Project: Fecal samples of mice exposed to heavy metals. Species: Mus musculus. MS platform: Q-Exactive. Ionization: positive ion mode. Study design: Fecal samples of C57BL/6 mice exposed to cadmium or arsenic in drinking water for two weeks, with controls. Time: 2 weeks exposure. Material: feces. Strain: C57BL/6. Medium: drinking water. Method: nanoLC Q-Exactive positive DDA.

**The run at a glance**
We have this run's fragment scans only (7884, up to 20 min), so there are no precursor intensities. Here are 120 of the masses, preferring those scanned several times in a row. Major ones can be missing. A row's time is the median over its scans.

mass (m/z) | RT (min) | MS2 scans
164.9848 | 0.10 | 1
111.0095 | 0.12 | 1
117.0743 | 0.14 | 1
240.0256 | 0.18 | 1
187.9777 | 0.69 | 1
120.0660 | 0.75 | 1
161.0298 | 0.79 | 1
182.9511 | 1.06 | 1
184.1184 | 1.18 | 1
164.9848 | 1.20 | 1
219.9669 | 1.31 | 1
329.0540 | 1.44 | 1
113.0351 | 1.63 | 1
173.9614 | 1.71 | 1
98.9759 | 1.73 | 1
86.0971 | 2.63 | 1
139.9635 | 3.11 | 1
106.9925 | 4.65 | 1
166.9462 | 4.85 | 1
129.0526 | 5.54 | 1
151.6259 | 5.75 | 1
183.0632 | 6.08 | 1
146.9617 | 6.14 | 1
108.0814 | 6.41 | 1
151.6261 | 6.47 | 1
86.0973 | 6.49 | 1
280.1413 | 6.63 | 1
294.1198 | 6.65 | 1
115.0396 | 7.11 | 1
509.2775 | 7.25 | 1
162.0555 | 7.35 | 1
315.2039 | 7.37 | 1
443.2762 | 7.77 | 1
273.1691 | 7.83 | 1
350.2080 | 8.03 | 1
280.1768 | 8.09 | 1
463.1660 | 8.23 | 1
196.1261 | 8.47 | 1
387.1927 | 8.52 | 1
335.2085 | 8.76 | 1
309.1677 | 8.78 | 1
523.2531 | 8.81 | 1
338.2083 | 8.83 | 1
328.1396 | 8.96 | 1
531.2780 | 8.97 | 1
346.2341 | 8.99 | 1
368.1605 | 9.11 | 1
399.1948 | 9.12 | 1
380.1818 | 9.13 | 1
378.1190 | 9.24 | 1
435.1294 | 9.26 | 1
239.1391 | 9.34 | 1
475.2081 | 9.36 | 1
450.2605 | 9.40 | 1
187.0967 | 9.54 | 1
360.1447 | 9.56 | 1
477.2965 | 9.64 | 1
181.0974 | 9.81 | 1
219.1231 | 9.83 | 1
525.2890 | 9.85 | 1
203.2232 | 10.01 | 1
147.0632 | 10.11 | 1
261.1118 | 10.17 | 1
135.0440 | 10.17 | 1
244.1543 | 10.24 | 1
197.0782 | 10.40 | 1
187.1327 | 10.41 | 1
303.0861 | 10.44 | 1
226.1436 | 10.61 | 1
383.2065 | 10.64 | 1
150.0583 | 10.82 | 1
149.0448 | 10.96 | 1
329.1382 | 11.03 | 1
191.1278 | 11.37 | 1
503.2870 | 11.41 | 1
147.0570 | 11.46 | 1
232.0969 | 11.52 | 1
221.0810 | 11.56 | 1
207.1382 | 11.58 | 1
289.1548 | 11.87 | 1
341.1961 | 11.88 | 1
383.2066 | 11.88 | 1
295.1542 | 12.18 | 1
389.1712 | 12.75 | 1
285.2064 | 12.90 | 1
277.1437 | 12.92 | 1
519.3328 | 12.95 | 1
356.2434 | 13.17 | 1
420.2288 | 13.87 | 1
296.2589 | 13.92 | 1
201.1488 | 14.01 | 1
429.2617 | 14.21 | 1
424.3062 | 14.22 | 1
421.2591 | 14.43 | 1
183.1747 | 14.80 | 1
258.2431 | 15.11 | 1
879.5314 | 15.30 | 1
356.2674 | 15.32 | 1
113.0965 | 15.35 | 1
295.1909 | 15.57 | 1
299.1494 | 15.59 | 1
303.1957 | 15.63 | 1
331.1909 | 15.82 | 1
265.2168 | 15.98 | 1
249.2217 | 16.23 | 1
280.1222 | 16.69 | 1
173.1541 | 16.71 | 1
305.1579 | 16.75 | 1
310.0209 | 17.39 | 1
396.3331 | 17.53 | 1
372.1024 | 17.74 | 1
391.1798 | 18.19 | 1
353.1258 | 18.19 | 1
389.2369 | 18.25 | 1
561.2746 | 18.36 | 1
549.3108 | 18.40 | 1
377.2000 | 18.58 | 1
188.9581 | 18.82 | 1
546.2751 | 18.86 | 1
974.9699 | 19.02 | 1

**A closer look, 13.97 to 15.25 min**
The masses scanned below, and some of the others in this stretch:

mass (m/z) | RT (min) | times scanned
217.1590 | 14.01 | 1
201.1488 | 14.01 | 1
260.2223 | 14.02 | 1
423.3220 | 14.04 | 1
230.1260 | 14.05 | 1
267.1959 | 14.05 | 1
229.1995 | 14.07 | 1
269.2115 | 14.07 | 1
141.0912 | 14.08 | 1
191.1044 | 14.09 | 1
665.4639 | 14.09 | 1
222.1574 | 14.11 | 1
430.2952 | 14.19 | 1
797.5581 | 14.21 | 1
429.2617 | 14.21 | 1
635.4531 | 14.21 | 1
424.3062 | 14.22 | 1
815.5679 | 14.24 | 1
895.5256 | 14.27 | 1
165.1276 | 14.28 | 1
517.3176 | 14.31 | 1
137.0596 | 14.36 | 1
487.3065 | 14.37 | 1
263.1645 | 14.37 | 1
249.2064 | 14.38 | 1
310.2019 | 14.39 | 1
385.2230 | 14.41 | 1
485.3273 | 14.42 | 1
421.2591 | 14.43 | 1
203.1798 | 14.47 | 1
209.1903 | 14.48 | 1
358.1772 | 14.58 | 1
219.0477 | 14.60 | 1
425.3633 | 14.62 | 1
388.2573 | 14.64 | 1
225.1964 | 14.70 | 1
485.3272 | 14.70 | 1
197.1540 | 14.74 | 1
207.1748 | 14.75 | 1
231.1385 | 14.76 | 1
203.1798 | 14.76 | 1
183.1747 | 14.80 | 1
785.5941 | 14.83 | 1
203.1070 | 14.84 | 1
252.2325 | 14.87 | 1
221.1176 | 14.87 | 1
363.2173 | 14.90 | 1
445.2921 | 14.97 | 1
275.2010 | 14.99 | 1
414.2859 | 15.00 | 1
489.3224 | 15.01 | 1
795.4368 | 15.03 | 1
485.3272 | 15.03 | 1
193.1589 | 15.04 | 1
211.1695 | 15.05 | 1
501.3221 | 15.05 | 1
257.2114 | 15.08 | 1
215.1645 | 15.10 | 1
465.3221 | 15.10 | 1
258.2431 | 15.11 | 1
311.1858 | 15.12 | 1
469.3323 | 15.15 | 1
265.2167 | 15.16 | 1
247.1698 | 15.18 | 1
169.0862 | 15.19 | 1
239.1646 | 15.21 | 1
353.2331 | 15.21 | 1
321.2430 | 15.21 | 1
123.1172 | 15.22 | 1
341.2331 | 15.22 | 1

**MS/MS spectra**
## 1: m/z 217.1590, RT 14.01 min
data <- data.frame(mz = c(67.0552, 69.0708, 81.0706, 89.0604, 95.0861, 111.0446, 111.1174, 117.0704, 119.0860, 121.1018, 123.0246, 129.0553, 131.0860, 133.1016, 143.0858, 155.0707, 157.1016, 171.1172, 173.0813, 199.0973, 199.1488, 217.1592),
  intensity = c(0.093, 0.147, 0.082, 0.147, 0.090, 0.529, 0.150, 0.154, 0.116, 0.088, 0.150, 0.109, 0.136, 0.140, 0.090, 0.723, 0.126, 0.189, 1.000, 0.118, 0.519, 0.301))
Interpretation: Ion formula probably C15H21O+.

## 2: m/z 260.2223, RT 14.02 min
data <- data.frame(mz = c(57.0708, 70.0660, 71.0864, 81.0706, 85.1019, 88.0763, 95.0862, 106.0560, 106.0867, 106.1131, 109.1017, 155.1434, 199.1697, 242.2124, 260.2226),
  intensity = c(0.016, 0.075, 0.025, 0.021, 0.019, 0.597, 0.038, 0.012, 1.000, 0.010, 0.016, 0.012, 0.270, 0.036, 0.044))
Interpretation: Likely N,N-bis(2-hydroxyethyl)decanamide, CCCCCCCCCC(=O)N(CCO)CCO (C14H29NO3, [M+H]+). Confidence 0.77. Class: Fatty Acyls.
Peak assignments:
  m/z 70.0660 C4H8N+
  m/z 88.0763 C4H10NO+
  m/z 106.0867 C4H12NO2+
  m/z 199.1697 C12H23O2+ (loss of C2H7NO)
  m/z 260.2226 precursor
Structure candidates for C14H29NO3 [M+H]+, most likely first:
  77% N,N-bis(2-hydroxyethyl)decanamide, CCCCCCCCCC(=O)N(CCO)CCO
  23% something else

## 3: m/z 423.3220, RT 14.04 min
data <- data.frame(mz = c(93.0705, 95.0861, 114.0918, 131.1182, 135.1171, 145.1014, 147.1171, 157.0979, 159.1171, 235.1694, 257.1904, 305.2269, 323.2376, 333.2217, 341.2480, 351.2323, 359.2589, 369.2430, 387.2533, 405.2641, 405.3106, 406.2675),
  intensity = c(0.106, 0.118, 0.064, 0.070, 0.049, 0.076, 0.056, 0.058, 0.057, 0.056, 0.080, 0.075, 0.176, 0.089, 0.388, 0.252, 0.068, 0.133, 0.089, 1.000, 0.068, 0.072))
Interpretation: Ion formula probably C24H43N2O4+. A better scan would help confirm this. Much of the strong signal is not assigned to this ion.

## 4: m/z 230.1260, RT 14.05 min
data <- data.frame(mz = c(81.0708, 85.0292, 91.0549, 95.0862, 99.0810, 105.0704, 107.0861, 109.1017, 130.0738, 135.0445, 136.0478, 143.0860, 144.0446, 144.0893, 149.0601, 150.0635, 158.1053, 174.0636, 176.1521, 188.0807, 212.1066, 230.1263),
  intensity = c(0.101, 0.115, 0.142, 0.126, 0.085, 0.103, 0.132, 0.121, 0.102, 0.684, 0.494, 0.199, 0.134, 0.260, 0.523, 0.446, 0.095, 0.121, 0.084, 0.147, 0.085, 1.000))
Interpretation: The ion is C15H17O2+. What was isolated is the M+1 isotope of that ion. Confidence 0.97.

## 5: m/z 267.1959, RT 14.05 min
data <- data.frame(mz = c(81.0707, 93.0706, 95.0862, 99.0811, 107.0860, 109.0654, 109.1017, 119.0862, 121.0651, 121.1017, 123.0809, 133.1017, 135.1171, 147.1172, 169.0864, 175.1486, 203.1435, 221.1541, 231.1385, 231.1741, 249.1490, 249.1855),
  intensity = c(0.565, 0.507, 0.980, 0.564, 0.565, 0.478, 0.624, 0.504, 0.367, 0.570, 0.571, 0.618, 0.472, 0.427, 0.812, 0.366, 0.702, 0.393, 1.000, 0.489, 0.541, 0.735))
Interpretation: The ion is C16H27O3+. Confidence 0.97.
Peak assignments:
  m/z 81.0707 C6H9+
  m/z 93.0706 C7H9+
  m/z 95.0862 C7H11+
  m/z 99.0811 C6H11O+
  m/z 107.0860 C8H11+
  m/z 109.0654 C7H9O+
  m/z 109.1017 C8H13+
  m/z 119.0862 C9H11+
  m/z 121.0651 C8H9O+
  m/z 121.1017 C9H13+
  m/z 123.0809 C8H11O+
  m/z 133.1017 C10H13+
  m/z 135.1171 C10H15+
  m/z 147.1172 C11H15+
  m/z 169.0864 C9H13O3+ (loss of C7H14)
  m/z 175.1486 C13H19+ (loss of C3H8O3)
  m/z 203.1435 C14H19O+
  m/z 221.1541 C14H21O2+ (loss of C2H6O)
  m/z 249.1855 C16H25O2+ (loss of H2O)

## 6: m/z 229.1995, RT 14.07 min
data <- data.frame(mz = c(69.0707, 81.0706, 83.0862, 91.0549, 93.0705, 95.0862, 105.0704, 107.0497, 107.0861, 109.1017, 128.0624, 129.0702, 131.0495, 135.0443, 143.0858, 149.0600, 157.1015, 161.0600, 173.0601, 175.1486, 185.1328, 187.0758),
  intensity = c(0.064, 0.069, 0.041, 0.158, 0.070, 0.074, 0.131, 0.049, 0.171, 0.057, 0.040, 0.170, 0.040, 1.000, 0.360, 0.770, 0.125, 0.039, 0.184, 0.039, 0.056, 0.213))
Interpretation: By mass alone: 69.0707 C5H9+. Formula: undetermined. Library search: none.

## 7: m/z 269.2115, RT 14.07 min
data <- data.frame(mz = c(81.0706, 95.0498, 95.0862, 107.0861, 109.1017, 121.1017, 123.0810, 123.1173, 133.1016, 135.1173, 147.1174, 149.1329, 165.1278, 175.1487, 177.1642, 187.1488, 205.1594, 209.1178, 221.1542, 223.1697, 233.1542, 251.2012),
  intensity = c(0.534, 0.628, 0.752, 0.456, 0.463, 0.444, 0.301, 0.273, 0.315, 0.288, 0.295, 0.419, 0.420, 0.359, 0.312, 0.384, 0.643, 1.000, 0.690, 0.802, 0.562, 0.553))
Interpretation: Ion formula probably C16H29O3+. Confidence 0.87.
Peak assignments:
  m/z 81.0706 C6H9+
  m/z 95.0498 C6H7O+
  m/z 95.0862 C7H11+
  m/z 107.0861 C8H11+
  m/z 109.1017 C8H13+
  m/z 121.1017 C9H13+
  m/z 123.0810 C8H11O+
  m/z 123.1173 C9H15+
  m/z 133.1016 C10H13+
  m/z 135.1173 C10H15+
  m/z 147.1174 C11H15+
  m/z 149.1329 C11H17+
  m/z 165.1278 C11H17O+
  m/z 175.1487 C13H19+
  m/z 177.1642 C13H21+ (loss of C3H8O3)
  m/z 187.1488 C14H19+
  m/z 205.1594 C14H21O+
  m/z 221.1542 C14H21O2+
  m/z 223.1697 C14H23O2+ (loss of C2H6O)
  m/z 251.2012 C16H27O2+ (loss of H2O)

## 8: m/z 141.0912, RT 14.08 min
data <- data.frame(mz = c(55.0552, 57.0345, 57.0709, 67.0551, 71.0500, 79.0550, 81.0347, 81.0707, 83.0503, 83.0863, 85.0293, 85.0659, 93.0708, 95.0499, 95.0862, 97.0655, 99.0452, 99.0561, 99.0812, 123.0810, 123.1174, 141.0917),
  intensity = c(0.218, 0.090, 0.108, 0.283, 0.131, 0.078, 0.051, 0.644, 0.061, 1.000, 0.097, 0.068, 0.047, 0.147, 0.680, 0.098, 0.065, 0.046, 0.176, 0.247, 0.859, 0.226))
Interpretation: Ion C8H13O2+, likely [M+H]+ of C8H12O2; structure open. Confidence 0.80.
Peak assignments:
  m/z 55.0552 C4H7+ (loss of C4H6O2)
  m/z 57.0345 C3H5O+ (loss of C5H8O)
  m/z 57.0709 C4H9+ (loss of C4H4O2)
  m/z 67.0551 C5H7+ (loss of C3H6O2)
  m/z 71.0500 C4H7O+ (loss of C4H6O)
  m/z 79.0550 C6H7+ (loss of C2H6O2)
  m/z 81.0347 C5H5O+ (loss of C3H8O)
  m/z 81.0707 C6H9+ (loss of C2H4O2)
  m/z 83.0503 C5H7O+ (loss of C3H6O)
  m/z 83.0863 C6H11+ (loss of C2H2O2)
  m/z 85.0293 C4H5O2+ (loss of C4H8)
  m/z 85.0659 C5H9O+ (loss of C3H4O)
  m/z 93.0708 C7H9+ (loss of CH4O2)
  m/z 95.0499 C6H7O+ (loss of C2H6O)
  m/z 95.0862 C7H11+ (loss of CH2O2)
  m/z 97.0655 C6H9O+ (loss of C2H4O)
  m/z 99.0452 C5H7O2+ (loss of C3H6)
  m/z 99.0812 C6H11O+ (loss of C2H2O)
  m/z 123.0810 C8H11O+ (loss of H2O)
  m/z 141.0917 precursor

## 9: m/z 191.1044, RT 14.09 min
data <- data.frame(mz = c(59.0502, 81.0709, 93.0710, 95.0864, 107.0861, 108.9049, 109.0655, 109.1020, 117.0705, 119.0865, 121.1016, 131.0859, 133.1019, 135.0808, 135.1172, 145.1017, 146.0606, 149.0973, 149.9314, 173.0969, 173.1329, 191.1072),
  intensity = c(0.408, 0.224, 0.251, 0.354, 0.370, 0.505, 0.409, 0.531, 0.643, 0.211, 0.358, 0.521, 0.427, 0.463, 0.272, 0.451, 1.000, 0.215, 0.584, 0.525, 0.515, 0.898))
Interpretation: By mass alone: 135.1172 C10H15+, 121.1016 C9H13+, 119.0865 C9H11+, 117.0705 C9H9+, 109.1020 C8H13+, 109.0655 C7H9O+, 107.0861 C8H11+, 95.0864 C7H11+, 93.0710 C7H9+, 81.0709 C6H9+, 59.0502 C3H7O+. Formula: undetermined. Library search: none.

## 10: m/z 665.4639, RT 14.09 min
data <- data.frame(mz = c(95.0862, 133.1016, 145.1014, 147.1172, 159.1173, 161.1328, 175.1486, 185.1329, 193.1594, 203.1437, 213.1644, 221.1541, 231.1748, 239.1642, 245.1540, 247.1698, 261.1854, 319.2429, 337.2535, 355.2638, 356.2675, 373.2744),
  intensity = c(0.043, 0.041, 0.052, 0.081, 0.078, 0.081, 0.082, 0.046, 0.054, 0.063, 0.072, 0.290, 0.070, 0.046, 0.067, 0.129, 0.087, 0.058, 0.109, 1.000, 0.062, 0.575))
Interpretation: Ion formula probably C38H65O9+. Confidence 0.55.
Peak assignments:
  m/z 95.0862 C7H11+
  m/z 133.1016 C10H13+
  m/z 145.1014 C11H13+
  m/z 147.1172 C11H15+
  m/z 159.1173 C12H15+
  m/z 161.1328 C12H17+
  m/z 175.1486 C13H19+
  m/z 185.1329 C14H17+
  m/z 193.1594 C13H21O+
  m/z 203.1437 C14H19O+
  m/z 213.1644 C16H21+
  m/z 221.1541 C14H21O2+
  m/z 231.1748 C16H23O+
  m/z 239.1642 C14H23O3+
  m/z 245.1540 C16H21O2+
  m/z 247.1698 C16H23O2+
  m/z 261.1854 C17H25O2+
  m/z 319.2429 C24H31+
  m/z 337.2535 C24H33O+
  m/z 355.2638 C24H35O2+
  m/z 373.2744 C24H37O3+

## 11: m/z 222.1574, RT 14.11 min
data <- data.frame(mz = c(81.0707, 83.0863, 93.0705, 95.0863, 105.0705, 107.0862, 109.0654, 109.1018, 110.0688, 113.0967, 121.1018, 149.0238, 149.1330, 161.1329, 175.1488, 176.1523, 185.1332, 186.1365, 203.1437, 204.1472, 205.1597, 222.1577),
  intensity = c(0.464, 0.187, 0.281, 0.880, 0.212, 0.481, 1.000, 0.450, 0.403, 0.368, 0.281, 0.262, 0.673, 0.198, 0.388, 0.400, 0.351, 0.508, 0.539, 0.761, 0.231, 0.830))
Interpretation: The ion is C14H21O2+. What was isolated is the M+1 isotope of that ion. Confidence 0.97.

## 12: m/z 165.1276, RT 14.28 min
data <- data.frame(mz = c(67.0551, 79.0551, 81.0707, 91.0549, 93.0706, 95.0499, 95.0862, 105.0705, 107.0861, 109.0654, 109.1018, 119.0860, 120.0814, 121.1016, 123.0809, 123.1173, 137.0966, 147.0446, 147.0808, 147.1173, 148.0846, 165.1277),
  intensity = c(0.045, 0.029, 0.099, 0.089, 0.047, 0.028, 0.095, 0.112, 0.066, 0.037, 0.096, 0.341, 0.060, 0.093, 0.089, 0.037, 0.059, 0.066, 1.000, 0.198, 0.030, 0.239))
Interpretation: The ion is C11H17O+.

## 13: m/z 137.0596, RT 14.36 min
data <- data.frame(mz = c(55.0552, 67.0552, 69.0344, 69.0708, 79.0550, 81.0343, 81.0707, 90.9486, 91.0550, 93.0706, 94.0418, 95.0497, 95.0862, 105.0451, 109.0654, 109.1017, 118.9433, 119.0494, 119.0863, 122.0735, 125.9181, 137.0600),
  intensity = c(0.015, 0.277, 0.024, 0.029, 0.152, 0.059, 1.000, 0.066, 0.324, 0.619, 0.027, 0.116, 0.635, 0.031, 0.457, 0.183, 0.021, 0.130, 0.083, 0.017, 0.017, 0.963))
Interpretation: Ion C8H9O2+, likely [M+H]+ of C8H8O2; structure open. Confidence 0.81.
Peak assignments:
  m/z 67.0552 C5H7+ (loss of C3H2O2)
  m/z 79.0550 C6H7+ (loss of C2H2O2)
  m/z 81.0343 C5H5O+ (loss of C3H4O)
  m/z 81.0707 C6H9+ (loss of C2O2)
  m/z 91.0550 C7H7+ (loss of CH2O2)
  m/z 93.0706 C7H9+ (loss of CO2)
  m/z 95.0497 C6H7O+ (loss of C2H2O)
  m/z 109.0654 C7H9O+ (loss of CO)
  m/z 119.0494 C8H7O+ (loss of H2O)
  m/z 137.0600 precursor
Structure candidates for C8H8O2 [M+H]+, most likely first:
  9% Phenylacetic acid, O=C(O)Cc1ccccc1
  4% 4-Hydroxyphenylacetaldehyde, O=CCc1ccc(O)cc1
  87% something else

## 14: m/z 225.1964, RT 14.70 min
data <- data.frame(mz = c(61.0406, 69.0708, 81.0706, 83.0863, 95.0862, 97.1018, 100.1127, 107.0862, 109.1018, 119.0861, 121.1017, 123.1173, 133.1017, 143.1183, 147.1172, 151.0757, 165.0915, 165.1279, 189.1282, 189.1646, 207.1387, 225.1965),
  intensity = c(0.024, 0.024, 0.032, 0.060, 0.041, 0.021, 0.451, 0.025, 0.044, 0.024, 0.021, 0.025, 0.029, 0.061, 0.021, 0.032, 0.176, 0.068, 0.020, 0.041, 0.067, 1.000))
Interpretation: [M+H]+ of C13H24N2O; best candidate, uncertain: Dicyclohexylurea, O=C(NC1CCCCC1)NC1CCCCC1. Confidence 0.69.
Peak assignments:
  m/z 69.0708 C5H9+
  m/z 81.0706 C6H9+
  m/z 83.0863 C6H11+
  m/z 95.0862 C7H11+
  m/z 97.1018 C7H13+
  m/z 100.1127 C6H14N+
  m/z 107.0862 C8H11+
  m/z 109.1018 C8H13+
  m/z 119.0861 C9H11+
  m/z 121.1017 C9H13+
  m/z 123.1173 C9H15+
  m/z 133.1017 C10H13+
  m/z 143.1183 C7H15N2O+ (loss of C6H10)
  m/z 147.1172 C11H15+
  m/z 165.1279 C11H17O+ (loss of C2H8N2)
  m/z 225.1965 precursor
Structure candidates for C13H24N2O [M+H]+, most likely first:
  69% Dicyclohexylurea, O=C(NC1CCCCC1)NC1CCCCC1
  31% something else

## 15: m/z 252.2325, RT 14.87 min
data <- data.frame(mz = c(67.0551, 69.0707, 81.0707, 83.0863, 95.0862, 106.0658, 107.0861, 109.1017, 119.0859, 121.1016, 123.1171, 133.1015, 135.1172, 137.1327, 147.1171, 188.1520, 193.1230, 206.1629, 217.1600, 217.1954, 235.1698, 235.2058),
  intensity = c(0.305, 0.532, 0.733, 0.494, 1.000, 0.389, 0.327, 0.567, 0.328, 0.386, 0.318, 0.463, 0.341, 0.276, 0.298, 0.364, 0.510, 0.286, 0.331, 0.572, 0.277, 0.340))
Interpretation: A weak lead: FA 16:2 amide, C16H29NO, [M+H]+. Confidence 0.52.
Peak assignments:
  m/z 67.0551 C5H7+
  m/z 69.0707 C5H9+
  m/z 81.0707 C6H9+
  m/z 83.0863 C6H11+
  m/z 95.0862 C7H11+
  m/z 106.0658 C7H8N+
  m/z 107.0861 C8H11+
  m/z 109.1017 C8H13+
  m/z 119.0859 C9H11+
  m/z 121.1016 C9H13+
  m/z 123.1171 C9H15+
  m/z 133.1015 C10H13+
  m/z 135.1172 C10H15+
  m/z 137.1327 C10H17+
  m/z 217.1954 C16H25+ (loss of H2O + NH3)
  m/z 235.2058 C16H27O+ (loss of NH3)

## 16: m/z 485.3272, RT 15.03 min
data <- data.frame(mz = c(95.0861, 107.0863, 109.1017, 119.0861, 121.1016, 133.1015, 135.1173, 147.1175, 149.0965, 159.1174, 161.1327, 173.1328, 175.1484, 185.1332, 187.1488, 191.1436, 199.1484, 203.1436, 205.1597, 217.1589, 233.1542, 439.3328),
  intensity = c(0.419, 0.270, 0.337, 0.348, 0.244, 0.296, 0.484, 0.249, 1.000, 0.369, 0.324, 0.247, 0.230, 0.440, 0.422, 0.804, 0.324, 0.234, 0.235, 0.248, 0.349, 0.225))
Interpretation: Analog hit: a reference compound | COC(=O)C1(C)CCC2(C)CCC3(C)C(=C2C1)CC(=O)C1C2(C)CCC(=O)C(C)(C)C2CCC13C | [M+H]+ | delta +1.9793 | +O -CH2. 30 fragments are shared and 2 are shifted. That gives C30H44O5 ([M+H]+). The scaffold is a hypothesis.
Peak assignments:
  m/z 95.0861 C7H11+
  m/z 107.0863 C8H11+
  m/z 109.1017 C8H13+
  m/z 119.0861 C9H11+
  m/z 121.1016 C9H13+
  m/z 133.1015 C10H13+
  m/z 135.1173 C10H15+
  m/z 147.1175 C11H15+
  m/z 149.0965 C10H13O+
  m/z 159.1174 C12H15+
  m/z 161.1327 C12H17+
  m/z 173.1328 C13H17+
  m/z 175.1484 C13H19+
  m/z 187.1488 C14H19+
  m/z 191.1436 C13H19O+
  m/z 199.1484 C15H19+
  m/z 205.1597 C14H21O+
  m/z 217.1589 C15H21O+
  m/z 233.1542 C15H21O2+

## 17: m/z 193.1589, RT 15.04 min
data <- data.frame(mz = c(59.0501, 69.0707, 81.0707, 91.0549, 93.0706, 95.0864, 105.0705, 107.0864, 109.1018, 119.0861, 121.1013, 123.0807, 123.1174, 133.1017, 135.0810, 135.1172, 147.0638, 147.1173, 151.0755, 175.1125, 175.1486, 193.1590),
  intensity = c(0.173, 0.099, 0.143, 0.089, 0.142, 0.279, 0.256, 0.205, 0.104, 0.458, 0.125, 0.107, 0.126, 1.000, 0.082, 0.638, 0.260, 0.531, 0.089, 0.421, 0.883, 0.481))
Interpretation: Ion C13H21O+, likely [M+H]+ of C13H20O; structure open. Confidence 0.85.
Peak assignments:
  m/z 59.0501 C3H7O+
  m/z 69.0707 C5H9+
  m/z 81.0707 C6H9+
  m/z 91.0549 C7H7+
  m/z 93.0706 C7H9+
  m/z 95.0864 C7H11+ (loss of C6H10O)
  m/z 105.0705 C8H9+ (loss of C5H12O)
  m/z 107.0864 C8H11+ (loss of C5H10O)
  m/z 109.1018 C8H13+ (loss of C5H8O)
  m/z 119.0861 C9H11+ (loss of C4H10O)
  m/z 121.1013 C9H13+ (loss of C4H8O)
  m/z 123.0807 C8H11O+ (loss of C5H10)
  m/z 123.1174 C9H15+ (loss of C4H6O)
  m/z 133.1017 C10H13+ (loss of C3H8O)
  m/z 135.0810 C9H11O+ (loss of C4H10)
  m/z 135.1172 C10H15+ (loss of C3H6O)
  m/z 147.1173 C11H15+ (loss of C2H6O)
  m/z 175.1486 C13H19+ (loss of H2O)
  m/z 193.1590 precursor
Structure candidates for C13H20O [M+H]+, most likely first:
  12% CC(=O)CCC1=C(C)C=CCC1(C)C
  7% C=C1C2CCC(C2)C1(C)CCC(C)=O
  5% 2-[(1R,2S,3S,6R,7S)-3-tricyclo[5.2.1.02,6]decanyl]propanal, CC(C=O)C1CCC2C3CCC(C3)C12
  4% 4-(6,6-dimethyl-2-bicyclo[3.1.1]hept-2-enyl)butan-2-one, CC(=O)CCC1=CCC2CC1C2(C)C
  72% something else

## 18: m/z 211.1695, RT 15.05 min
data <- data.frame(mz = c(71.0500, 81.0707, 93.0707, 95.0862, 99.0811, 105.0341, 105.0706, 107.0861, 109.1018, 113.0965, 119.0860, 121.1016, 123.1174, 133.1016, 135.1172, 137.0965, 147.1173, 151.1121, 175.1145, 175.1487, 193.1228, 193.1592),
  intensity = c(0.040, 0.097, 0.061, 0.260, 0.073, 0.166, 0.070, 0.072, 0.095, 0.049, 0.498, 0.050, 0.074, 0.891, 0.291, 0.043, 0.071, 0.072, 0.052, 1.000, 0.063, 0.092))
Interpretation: Ion C13H23O2+, likely [M+H]+ of C13H22O2; structure open. Confidence 0.94.
Peak assignments:
  m/z 71.0500 C4H7O+
  m/z 81.0707 C6H9+
  m/z 93.0707 C7H9+
  m/z 95.0862 C7H11+
  m/z 99.0811 C6H11O+
  m/z 105.0706 C8H9+
  m/z 107.0861 C8H11+
  m/z 109.1018 C8H13+
  m/z 113.0965 C7H13O+ (loss of C6H10O)
  m/z 121.1016 C9H13+ (loss of C4H10O2)
  m/z 123.1174 C9H15+ (loss of C4H8O2)
  m/z 133.1016 C10H13+
  m/z 135.1172 C10H15+ (loss of C3H8O2)
  m/z 137.0965 C9H13O+ (loss of C4H10O)
  m/z 147.1173 C11H15+
  m/z 151.1121 C10H15O+ (loss of C3H8O)
  m/z 175.1487 C13H19+ (loss of 2 H2O)
  m/z 193.1592 C13H21O+ (loss of H2O)

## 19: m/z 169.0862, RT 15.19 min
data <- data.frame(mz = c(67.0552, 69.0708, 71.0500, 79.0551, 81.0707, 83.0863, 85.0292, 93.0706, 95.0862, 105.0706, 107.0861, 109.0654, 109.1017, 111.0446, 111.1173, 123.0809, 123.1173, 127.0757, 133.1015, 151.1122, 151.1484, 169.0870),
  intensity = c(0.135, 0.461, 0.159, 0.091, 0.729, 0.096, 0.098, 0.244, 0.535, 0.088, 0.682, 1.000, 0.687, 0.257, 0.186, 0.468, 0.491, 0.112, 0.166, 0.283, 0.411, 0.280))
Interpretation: The ion is C9H13O3+. Confidence 0.99.
Peak assignments:
  m/z 67.0552 C5H7+
  m/z 69.0708 C5H9+
  m/z 71.0500 C4H7O+ (loss of C5H6O2)
  m/z 79.0551 C6H7+ (loss of C3H6O3)
  m/z 81.0707 C6H9+ (loss of C3H4O3)
  m/z 83.0863 C6H11+ (loss of C3H2O3)
  m/z 85.0292 C4H5O2+ (loss of C5H8O)
  m/z 93.0706 C7H9+ (loss of C2H4O3)
  m/z 95.0862 C7H11+ (loss of C2H2O3)
  m/z 105.0706 C8H9+ (loss of CH2O2 + H2O)
  m/z 107.0861 C8H11+ (loss of CH2O3)
  m/z 109.0654 C7H9O+ (loss of C2H4O2)
  m/z 111.0446 C6H7O2+ (loss of C3H6O)
  m/z 123.0809 C8H11O+ (loss of CH2O2)
  m/z 127.0757 C7H11O2+ (loss of C2H2O)
  m/z 169.0870 precursor

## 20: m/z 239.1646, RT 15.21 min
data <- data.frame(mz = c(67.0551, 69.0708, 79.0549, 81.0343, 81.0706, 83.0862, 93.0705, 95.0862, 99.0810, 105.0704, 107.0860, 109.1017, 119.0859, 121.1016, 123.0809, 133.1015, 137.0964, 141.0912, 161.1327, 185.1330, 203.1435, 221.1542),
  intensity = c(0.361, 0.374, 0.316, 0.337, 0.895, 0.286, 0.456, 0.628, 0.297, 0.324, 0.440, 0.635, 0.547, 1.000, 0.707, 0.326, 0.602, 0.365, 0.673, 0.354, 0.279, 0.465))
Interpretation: The ion is C14H23O3+. Confidence 1.00.
Peak assignments:
  m/z 67.0551 C5H7+
  m/z 69.0708 C5H9+
  m/z 79.0549 C6H7+
  m/z 81.0343 C5H5O+
  m/z 81.0706 C6H9+
  m/z 83.0862 C6H11+
  m/z 93.0705 C7H9+
  m/z 95.0862 C7H11+
  m/z 99.0810 C6H11O+
  m/z 105.0704 C8H9+
  m/z 107.0860 C8H11+
  m/z 109.1017 C8H13+
  m/z 119.0859 C9H11+
  m/z 121.1016 C9H13+
  m/z 123.0809 C8H11O+
  m/z 133.1015 C10H13+
  m/z 137.0964 C9H13O+
  m/z 141.0912 C8H13O2+ (loss of C6H10O)
  m/z 161.1327 C12H17+ (loss of C2H6O3)
  m/z 185.1330 C14H17+ (loss of 3 H2O)
  m/z 203.1435 C14H19O+ (loss of 2 H2O)
  m/z 221.1542 C14H21O2+ (loss of H2O)

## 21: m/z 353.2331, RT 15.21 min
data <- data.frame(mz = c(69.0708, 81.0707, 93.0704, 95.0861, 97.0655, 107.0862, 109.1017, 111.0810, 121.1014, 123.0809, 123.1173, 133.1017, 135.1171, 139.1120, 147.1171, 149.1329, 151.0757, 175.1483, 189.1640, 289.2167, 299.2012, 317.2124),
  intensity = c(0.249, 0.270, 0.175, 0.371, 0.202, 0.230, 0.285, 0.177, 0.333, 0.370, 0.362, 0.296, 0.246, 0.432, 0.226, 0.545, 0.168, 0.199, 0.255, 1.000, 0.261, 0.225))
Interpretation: Ion C20H33O5+, likely [M+H]+ of C20H32O5; structure open. Confidence 0.91. Class: Prenol lipids.
Peak assignments:
  m/z 69.0708 C5H9+
  m/z 81.0707 C6H9+
  m/z 93.0704 C7H9+
  m/z 95.0861 C7H11+
  m/z 97.0655 C6H9O+
  m/z 107.0862 C8H11+
  m/z 109.1017 C8H13+
  m/z 111.0810 C7H11O+
  m/z 121.1014 C9H13+
  m/z 123.0809 C8H11O+
  m/z 123.1173 C9H15+
  m/z 133.1017 C10H13+
  m/z 135.1171 C10H15+
  m/z 139.1120 C9H15O+
  m/z 147.1171 C11H15+
  m/z 149.1329 C11H17+
  m/z 151.0757 C9H11O2+
  m/z 175.1483 C13H19+
  m/z 189.1640 C14H21+
  m/z 289.2167 C19H29O2+ (loss of CH2O2 + H2O)
  m/z 299.2012 C20H27O2+ (loss of 3 H2O)
  m/z 317.2124 C20H29O3+ (loss of 2 H2O)

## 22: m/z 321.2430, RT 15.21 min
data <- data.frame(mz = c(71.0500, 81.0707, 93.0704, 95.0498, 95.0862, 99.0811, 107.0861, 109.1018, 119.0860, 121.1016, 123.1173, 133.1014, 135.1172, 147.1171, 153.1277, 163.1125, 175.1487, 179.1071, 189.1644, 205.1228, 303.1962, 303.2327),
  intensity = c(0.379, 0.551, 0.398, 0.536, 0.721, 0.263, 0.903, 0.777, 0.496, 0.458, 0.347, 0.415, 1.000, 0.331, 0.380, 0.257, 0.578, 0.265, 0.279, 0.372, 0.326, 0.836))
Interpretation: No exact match. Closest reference: copalic acid, C=C1CCC2C(C)(C)CCCC2(C)C1CCC(C)=CC(=O)O ([M+H]+ 305.2475), shifted by +15.9949 (+O). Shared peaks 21, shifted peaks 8. Ion C20H33O3+, neutral C20H32O3. The link is tentative.
Peak assignments:
  m/z 81.0707 C6H9+
  m/z 93.0704 C7H9+
  m/z 95.0498 C6H7O+
  m/z 95.0862 C7H11+
  m/z 99.0811 C6H11O+
  m/z 107.0861 C8H11+
  m/z 109.1018 C8H13+
  m/z 119.0860 C9H11+
  m/z 121.1016 C9H13+
  m/z 123.1173 C9H15+
  m/z 133.1014 C10H13+
  m/z 135.1172 C10H15+
  m/z 147.1171 C11H15+
  m/z 153.1277 C10H17O+
  m/z 163.1125 C11H15O+
  m/z 175.1487 C13H19+
  m/z 189.1644 C14H21+
  m/z 205.1228 C13H17O2+
  m/z 303.2327 C20H31O2+ (loss of H2O)

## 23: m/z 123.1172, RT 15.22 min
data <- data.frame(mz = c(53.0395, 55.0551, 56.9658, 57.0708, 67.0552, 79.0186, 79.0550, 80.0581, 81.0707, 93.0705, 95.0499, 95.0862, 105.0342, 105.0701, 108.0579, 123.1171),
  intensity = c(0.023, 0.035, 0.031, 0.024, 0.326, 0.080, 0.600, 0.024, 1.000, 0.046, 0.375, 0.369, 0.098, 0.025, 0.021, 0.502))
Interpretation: The ion is C9H15+. Confidence 1.00.
Peak assignments:
  m/z 67.0552 C5H7+ (loss of C4H8)
  m/z 79.0550 C6H7+ (loss of C3H8)
  m/z 81.0707 C6H9+ (loss of C3H6)
  m/z 93.0705 C7H9+ (loss of C2H6)
  m/z 95.0862 C7H11+ (loss of C2H4)
  m/z 123.1171 precursor

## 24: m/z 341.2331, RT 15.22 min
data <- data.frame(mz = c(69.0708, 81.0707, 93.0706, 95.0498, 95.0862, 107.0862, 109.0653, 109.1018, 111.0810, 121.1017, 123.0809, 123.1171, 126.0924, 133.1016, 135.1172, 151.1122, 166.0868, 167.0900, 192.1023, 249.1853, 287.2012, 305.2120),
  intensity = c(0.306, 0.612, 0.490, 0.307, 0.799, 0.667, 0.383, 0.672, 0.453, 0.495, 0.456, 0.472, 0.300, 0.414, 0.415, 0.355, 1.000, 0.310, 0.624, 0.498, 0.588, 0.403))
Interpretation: The ion is C19H33O5+. A better scan would help confirm this. Confidence 0.96.
Peak assignments:
  m/z 69.0708 C5H9+
  m/z 81.0707 C6H9+
  m/z 93.0706 C7H9+
  m/z 95.0498 C6H7O+
  m/z 95.0862 C7H11+
  m/z 107.0862 C8H11+
  m/z 109.0653 C7H9O+
  m/z 109.1018 C8H13+
  m/z 111.0810 C7H11O+
  m/z 121.1017 C9H13+
  m/z 123.0809 C8H11O+
  m/z 123.1171 C9H15+
  m/z 133.1016 C10H13+
  m/z 135.1172 C10H15+
  m/z 151.1122 C10H15O+
  m/z 249.1853 C16H25O2+ (loss of C3H8O3)
  m/z 287.2012 C19H27O2+ (loss of 3 H2O)
  m/z 305.2120 C19H29O3+ (loss of 2 H2O)

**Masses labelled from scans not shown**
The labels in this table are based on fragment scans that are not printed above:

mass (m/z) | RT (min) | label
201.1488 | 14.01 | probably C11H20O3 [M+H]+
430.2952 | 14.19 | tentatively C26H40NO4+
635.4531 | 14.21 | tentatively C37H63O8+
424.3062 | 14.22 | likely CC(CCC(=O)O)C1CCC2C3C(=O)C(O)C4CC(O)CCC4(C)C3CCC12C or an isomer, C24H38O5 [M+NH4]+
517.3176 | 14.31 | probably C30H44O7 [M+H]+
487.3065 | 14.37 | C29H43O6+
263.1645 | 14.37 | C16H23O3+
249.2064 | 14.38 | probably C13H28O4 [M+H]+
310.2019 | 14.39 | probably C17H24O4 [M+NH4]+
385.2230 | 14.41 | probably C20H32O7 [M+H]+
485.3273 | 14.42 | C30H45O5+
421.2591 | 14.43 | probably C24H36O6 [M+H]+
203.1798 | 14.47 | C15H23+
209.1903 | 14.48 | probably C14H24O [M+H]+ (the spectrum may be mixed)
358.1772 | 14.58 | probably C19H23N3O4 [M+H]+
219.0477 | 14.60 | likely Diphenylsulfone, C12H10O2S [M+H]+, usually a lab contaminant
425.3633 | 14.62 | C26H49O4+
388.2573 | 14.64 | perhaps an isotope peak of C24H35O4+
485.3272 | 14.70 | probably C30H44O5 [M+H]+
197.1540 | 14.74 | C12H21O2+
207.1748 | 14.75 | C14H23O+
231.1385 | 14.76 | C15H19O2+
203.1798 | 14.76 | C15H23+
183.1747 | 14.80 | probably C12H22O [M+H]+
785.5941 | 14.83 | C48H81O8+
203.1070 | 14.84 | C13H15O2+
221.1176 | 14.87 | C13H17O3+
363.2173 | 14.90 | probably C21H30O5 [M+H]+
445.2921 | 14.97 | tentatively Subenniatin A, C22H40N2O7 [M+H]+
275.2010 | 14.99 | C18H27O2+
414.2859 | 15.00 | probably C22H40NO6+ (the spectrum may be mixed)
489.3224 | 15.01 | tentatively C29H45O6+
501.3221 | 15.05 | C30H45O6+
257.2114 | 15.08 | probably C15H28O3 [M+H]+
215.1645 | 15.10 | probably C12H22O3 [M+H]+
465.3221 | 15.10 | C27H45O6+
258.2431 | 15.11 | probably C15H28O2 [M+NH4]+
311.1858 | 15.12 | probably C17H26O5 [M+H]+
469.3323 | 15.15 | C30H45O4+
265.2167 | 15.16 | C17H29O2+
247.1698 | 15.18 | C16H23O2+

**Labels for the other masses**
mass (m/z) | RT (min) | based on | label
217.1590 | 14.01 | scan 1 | tentatively C15H21O+
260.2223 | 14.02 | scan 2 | likely N,N-bis(2-hydroxyethyl)decanamide, C14H29NO3 [M+H]+, usually a lab contaminant
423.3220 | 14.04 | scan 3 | tentatively C24H43N2O4+ (the spectrum may be mixed)
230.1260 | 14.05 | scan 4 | perhaps an isotope peak of C15H17O2+
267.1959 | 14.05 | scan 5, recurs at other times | C16H27O3+ (perhaps background, or a peak's tail)
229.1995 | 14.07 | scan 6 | no label
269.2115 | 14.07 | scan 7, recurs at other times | tentatively C16H29O3+ (perhaps background, or a peak's tail)
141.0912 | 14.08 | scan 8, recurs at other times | probably C8H12O2 [M+H]+ (perhaps background, or a peak's tail)
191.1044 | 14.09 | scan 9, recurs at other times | no label (perhaps background, or a peak's tail)
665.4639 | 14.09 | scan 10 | tentatively C38H65O9+
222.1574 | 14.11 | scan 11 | perhaps an isotope peak of C14H21O2+
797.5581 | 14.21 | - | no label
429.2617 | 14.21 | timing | probably [M+Na]+ of the molecule that gives 424.3062 (C24H38O5)
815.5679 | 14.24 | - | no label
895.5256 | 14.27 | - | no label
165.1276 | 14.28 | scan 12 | probably C11H17O+
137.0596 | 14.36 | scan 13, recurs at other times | probably C8H8O2 [M+H]+ (perhaps background, or a peak's tail)
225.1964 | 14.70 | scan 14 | tentatively Dicyclohexylurea, C13H24N2O [M+H]+, usually a lab contaminant
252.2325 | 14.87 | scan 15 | tentatively FA 16:2 amide, C16H29NO [M+H]+
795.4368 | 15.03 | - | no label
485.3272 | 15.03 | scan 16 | probably C30H44O5 [M+H]+
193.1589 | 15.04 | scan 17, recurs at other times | probably C13H20O [M+H]+ (perhaps background, or a peak's tail)
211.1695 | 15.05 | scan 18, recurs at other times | probably C13H22O2 [M+H]+ (perhaps background, or a peak's tail)
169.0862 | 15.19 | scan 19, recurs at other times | C9H13O3+ (perhaps background, or a peak's tail)
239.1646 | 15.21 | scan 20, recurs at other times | C14H23O3+ (perhaps background, or a peak's tail)
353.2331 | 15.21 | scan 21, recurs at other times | probably C20H32O5 [M+H]+ (perhaps background, or a peak's tail)
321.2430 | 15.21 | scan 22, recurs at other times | probably C20H32O3 [M+H]+ (perhaps background, or a peak's tail)
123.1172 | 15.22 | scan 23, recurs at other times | C9H15+ (perhaps background, or a peak's tail)
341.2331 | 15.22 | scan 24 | probably C19H33O5+

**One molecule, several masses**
- At 14.22 min, 2 masses probably come from one molecule, likely CC(CCC(=O)O)C1CCC2C3C(=O)C(O)C4CC(O)CCC4(C)C3CCC12C or an isomer (C24H38O5): 424.3062 [M+NH4]+ and 429.2617 [M+Na]+.